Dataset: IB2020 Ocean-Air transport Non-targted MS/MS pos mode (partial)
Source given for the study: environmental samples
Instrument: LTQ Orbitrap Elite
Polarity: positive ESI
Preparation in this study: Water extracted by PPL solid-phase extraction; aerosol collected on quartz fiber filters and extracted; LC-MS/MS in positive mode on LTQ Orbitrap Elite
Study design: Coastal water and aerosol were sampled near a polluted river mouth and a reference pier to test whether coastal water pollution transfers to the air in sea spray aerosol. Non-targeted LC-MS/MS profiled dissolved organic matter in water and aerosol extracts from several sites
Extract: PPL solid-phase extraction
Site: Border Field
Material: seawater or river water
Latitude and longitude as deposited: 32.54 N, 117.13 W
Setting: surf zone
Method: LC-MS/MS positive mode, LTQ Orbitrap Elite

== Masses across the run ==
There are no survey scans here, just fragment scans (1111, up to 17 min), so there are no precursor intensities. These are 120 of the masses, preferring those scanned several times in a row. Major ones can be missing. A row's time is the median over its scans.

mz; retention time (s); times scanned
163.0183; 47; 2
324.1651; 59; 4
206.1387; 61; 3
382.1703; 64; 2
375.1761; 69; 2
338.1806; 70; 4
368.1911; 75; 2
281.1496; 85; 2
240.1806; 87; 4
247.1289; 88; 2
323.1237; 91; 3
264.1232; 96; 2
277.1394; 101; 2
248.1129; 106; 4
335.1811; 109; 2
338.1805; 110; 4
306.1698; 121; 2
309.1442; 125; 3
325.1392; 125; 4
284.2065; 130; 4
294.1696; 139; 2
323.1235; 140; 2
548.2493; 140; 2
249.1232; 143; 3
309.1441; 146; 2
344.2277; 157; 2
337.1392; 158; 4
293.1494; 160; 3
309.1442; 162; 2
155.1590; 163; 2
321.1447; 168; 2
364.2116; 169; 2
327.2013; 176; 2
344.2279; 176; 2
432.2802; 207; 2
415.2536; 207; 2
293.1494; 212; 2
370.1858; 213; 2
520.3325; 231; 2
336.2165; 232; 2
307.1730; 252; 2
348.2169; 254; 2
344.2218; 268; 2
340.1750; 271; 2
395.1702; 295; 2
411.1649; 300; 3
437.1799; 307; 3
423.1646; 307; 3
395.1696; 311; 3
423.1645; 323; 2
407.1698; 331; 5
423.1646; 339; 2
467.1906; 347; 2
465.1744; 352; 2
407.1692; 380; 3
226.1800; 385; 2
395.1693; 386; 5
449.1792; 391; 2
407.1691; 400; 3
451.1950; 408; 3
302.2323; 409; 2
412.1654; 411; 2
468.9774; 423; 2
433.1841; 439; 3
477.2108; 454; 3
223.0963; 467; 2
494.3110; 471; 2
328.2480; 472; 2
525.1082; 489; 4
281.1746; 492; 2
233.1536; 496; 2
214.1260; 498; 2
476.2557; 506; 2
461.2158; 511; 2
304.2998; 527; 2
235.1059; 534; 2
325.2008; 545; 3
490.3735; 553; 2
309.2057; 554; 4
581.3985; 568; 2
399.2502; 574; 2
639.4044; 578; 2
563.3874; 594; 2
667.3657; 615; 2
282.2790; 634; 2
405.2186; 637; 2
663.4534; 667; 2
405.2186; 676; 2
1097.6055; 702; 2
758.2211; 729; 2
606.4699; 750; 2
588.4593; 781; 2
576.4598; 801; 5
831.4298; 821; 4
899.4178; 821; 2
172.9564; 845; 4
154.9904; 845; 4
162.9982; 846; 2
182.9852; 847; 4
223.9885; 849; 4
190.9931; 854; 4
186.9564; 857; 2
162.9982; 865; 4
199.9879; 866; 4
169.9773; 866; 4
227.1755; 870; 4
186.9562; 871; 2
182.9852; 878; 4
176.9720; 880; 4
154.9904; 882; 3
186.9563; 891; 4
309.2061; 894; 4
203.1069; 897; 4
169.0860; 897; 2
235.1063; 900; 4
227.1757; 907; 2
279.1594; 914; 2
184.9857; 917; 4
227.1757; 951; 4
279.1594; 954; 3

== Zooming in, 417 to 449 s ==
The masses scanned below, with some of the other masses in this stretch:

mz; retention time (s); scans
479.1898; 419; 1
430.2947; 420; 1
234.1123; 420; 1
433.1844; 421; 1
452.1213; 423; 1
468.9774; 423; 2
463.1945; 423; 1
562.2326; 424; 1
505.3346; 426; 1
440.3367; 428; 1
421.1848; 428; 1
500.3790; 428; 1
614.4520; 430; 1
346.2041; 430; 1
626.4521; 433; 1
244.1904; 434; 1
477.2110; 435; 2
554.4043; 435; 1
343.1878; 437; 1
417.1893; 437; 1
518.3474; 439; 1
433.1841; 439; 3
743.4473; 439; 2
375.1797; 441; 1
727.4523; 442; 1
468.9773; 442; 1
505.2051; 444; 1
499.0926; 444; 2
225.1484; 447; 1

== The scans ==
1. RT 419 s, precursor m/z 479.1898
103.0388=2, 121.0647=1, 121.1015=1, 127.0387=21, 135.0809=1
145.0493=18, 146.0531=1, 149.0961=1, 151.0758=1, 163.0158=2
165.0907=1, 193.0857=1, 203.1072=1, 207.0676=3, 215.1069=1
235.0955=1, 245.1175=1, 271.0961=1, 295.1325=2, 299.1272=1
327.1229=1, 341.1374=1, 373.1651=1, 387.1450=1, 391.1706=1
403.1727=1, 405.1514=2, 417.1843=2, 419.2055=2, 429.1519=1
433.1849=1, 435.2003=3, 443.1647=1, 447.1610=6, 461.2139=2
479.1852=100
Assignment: By mass alone: 165.0907 C10H13O2+, 145.0493 C6H9O4+, 127.0387 C6H7O3+, 121.0647 C8H9O+, 103.0388 C4H7O3+. Formula: undetermined. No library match.

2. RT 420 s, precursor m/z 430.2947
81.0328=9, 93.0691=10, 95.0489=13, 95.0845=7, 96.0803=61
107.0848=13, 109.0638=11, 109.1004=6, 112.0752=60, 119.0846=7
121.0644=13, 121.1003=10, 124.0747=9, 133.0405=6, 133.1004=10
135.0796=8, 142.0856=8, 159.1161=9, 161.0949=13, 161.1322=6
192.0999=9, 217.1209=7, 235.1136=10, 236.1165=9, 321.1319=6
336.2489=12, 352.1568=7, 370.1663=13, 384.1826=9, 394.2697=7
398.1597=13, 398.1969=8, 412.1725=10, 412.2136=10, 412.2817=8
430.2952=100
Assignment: Best ion formula, uncertain: C26H40NO4+.

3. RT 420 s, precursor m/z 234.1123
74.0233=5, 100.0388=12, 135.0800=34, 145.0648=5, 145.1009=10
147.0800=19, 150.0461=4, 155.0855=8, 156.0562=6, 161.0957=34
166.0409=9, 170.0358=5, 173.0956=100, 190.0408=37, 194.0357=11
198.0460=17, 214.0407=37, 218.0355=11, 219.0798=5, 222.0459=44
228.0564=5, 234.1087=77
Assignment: Fragment formulas: 173.0956 C12H13O+, 135.0800 C9H11O+. C13H16NO3+; most likely C13H15NO3 as [M+H]+. No structure assigned. Class: Phenol ethers.

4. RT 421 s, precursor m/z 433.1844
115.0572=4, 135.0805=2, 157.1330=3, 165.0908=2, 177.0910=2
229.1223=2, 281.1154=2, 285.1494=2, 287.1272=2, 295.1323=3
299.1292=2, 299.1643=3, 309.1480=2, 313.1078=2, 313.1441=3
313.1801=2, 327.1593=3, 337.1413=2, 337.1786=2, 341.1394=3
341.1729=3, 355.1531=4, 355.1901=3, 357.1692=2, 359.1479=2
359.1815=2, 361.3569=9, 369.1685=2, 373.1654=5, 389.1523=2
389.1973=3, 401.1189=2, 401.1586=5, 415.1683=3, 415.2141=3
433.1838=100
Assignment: Best ion formula, uncertain: C23H29O8+. This scan alone may not settle the call.

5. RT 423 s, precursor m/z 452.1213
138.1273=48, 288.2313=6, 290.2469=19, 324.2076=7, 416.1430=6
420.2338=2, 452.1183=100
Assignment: Neutral losses: HCl to 416.1430. By mass alone: 138.1273 C9H16N+. Formula: undetermined. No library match.

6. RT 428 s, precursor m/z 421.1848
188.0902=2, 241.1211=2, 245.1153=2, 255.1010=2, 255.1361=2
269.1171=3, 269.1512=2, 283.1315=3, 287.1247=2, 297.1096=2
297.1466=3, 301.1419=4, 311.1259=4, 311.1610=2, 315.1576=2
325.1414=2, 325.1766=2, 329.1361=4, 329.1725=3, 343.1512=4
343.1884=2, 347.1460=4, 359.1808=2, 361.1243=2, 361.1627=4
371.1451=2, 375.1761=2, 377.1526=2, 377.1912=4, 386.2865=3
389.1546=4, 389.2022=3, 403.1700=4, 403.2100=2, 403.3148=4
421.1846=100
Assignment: Neutral losses: C2H4O2 to 361.1627, C6H12O6 to 241.1211. Peaks explained: 361.1627 C20H25O6+, 311.1259 C19H19O4+. C22H29O8+; most likely C22H28O8 as [M+H]+. No structure assigned.

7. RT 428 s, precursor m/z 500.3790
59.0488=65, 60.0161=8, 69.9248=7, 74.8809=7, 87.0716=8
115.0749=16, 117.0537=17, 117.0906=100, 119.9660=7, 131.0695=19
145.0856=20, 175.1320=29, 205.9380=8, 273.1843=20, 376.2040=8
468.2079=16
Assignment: Assigned product ions: 175.1320 C9H19O3+, 117.0906 C6H13O2+, 59.0488 C3H7O+. Likely PPG (8), CC(O)COC(C)COC(C)COC(C)COC(C)COC(C)COC(C)COC(C)CO (C24H50O9, [M+NH4]+). Class: Organooxygen compounds.
Structure candidates for C24H50O9 [M+NH4]+, most likely first: PPG (8), CC(O)COC(C)COC(C)COC(C)COC(C)COC(C)COC(C)COC(C)CO: 0.83 | other: 0.17

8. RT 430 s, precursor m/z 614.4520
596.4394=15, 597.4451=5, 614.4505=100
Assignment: Neutral losses: H2O to 596.4394. Best ion formula, uncertain: C36H60N3O5+.

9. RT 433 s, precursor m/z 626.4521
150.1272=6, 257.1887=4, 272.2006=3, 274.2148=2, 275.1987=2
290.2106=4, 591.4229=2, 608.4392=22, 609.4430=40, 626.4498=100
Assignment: Neutral losses: H2O to 608.4392. Fragments: 608.4392 C37H58N3O4+, 290.2106 C18H28NO2+, 150.1272 C10H16N+. Best ion formula, uncertain: C37H60N3O5+.

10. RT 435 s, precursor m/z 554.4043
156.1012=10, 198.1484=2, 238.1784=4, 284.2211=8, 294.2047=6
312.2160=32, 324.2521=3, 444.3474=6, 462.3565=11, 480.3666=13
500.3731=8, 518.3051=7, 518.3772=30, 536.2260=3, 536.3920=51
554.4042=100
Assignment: Neutral losses: H2O to 536.3920. Assigned ions: 536.3920 C31H54NO6+, 480.3666 C28H50NO5+, 312.2160 C17H30NO4+. C31H56NO7+; most likely C31H55NO7 as [M+H]+. No structure assigned.

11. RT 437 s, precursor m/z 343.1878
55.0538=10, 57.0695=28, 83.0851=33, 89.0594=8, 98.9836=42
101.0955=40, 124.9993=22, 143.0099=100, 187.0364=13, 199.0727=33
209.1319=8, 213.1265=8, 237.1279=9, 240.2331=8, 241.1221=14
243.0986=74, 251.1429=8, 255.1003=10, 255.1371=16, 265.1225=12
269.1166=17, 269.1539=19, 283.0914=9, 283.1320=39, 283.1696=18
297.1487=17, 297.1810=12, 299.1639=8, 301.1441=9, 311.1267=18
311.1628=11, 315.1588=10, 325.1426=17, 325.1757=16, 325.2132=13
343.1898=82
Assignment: Neutral losses: H2O to 325.1757, CH2O2 to 297.1810. C14H32O7P+; most likely C14H31O7P as [M+H]+. No structure assigned. This scan alone may not settle the call.
Structure candidates for C14H31O7P [M+H]+, most likely first: bis(2-butoxyethyl) 2-hydroxyethyl phosphate, CCCCOCCOP(=O)(OCCO)OCCOCCCC: 0.23 | other: 0.77

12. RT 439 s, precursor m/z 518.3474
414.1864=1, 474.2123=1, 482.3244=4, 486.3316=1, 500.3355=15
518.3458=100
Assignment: Peaks explained: 500.3355 C30H46NO5+, 482.3244 C30H44NO4+. Best ion formula, uncertain: C30H48NO6+.

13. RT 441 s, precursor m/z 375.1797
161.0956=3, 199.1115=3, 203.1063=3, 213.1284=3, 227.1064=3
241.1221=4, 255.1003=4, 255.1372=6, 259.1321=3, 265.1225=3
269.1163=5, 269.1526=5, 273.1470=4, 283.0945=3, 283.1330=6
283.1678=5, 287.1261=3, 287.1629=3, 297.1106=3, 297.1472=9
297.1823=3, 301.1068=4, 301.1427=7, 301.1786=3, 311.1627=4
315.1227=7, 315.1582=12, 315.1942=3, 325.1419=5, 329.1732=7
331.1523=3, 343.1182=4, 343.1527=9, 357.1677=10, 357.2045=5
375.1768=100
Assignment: Peaks explained: 357.1677 C21H25O5+, 315.1582 C19H23O4+. Composition C21H27O6+; not identified further.

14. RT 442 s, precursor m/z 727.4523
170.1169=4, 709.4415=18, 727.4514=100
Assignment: C41H63N2O9+; most likely C41H62N2O9 as [M+H]+. No structure assigned. This scan alone may not settle the call.

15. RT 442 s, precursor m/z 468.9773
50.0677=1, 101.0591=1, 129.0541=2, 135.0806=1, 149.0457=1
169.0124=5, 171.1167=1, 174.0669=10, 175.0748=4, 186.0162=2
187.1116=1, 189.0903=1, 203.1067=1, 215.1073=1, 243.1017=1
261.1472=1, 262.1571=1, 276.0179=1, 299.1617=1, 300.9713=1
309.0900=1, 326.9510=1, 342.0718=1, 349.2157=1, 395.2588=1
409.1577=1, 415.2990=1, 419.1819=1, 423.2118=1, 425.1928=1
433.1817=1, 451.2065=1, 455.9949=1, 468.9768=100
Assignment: By mass alone: 171.1167 C13H15+, 129.0541 C6H9O3+, 101.0591 C5H9O2+. Formula: undetermined. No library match.

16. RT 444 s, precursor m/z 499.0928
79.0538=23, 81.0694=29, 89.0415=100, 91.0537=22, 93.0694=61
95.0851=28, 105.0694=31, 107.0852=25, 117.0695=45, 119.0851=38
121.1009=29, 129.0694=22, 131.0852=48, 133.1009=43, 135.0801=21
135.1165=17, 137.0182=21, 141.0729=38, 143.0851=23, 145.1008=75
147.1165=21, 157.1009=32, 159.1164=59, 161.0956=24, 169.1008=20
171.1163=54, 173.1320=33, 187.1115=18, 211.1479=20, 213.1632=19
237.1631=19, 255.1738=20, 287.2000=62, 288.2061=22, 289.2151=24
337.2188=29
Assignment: By mass alone: 171.1163 C13H15+, 159.1164 C12H15+, 145.1008 C11H13+, 131.0852 C10H11+, 93.0694 C7H9+. Formula: undetermined. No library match.

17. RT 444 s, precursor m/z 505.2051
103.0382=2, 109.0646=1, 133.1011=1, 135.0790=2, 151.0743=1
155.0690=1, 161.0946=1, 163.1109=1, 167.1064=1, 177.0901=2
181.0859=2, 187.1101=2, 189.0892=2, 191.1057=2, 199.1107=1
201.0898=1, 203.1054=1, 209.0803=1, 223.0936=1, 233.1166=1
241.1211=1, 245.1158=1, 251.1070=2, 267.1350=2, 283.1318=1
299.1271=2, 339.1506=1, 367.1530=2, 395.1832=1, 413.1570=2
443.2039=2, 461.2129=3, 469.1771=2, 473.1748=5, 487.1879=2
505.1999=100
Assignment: Neutral losses: CO2 to 461.2129. By mass alone: 167.1064 C10H15O2+, 163.1109 C11H15O+, 133.1011 C10H13+, 109.0646 C7H9O+, 103.0382 C4H7O3+. Formula: undetermined. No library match.

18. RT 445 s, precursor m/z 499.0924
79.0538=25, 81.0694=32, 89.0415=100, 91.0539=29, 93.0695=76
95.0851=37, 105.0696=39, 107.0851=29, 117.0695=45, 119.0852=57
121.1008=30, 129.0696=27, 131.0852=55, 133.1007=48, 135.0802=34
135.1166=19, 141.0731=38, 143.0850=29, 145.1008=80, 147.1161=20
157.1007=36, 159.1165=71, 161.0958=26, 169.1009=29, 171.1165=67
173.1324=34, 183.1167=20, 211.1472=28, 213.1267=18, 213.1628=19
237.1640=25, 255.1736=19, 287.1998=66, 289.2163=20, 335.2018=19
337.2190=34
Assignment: By mass alone: 171.1165 C13H15+, 159.1165 C12H15+, 145.1008 C11H13+, 119.0852 C9H11+, 93.0695 C7H9+. Formula: undetermined. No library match.

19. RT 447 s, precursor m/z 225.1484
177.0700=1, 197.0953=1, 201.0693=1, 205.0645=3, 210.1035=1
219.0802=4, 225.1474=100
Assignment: Composition C13H21O3+; not identified further. This scan alone may not settle the call.

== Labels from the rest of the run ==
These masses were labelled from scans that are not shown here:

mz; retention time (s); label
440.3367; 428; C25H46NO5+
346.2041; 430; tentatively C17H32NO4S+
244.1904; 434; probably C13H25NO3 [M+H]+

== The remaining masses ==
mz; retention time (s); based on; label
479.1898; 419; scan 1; not assigned
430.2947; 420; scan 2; tentatively C26H40NO4+
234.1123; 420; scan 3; probably C13H15NO3 [M+H]+
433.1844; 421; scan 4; tentatively C23H29O8+
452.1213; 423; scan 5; not assigned
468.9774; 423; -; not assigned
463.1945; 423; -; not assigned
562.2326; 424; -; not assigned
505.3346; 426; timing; probably [M+Na]+ of the molecule that gives 500.3790 (likely PPG (8)), usually a lab contaminant
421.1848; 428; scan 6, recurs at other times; probably C22H28O8 [M+H]+ (perhaps background, or a peak's tail)
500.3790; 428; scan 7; likely PPG (8), C24H50O9 [M+NH4]+, usually a lab contaminant
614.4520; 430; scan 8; tentatively C36H60N3O5+
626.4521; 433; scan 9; tentatively C37H60N3O5+
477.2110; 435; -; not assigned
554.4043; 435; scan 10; probably C31H55NO7 [M+H]+
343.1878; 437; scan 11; probably C14H31O7P [M+H]+
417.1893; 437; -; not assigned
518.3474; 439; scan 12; tentatively C30H48NO6+
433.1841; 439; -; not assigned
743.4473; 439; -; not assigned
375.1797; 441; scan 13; C21H27O6+
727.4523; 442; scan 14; probably C41H62N2O9 [M+H]+
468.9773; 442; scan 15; not assigned
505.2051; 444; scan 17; not assigned
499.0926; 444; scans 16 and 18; not assigned
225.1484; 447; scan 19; probably C13H21O3+

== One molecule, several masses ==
- At 428 s, 2 masses probably come from one molecule, likely PPG (8) (C24H50O9), usually a lab contaminant: 500.3790 [M+NH4]+ and 505.3346 [M+Na]+.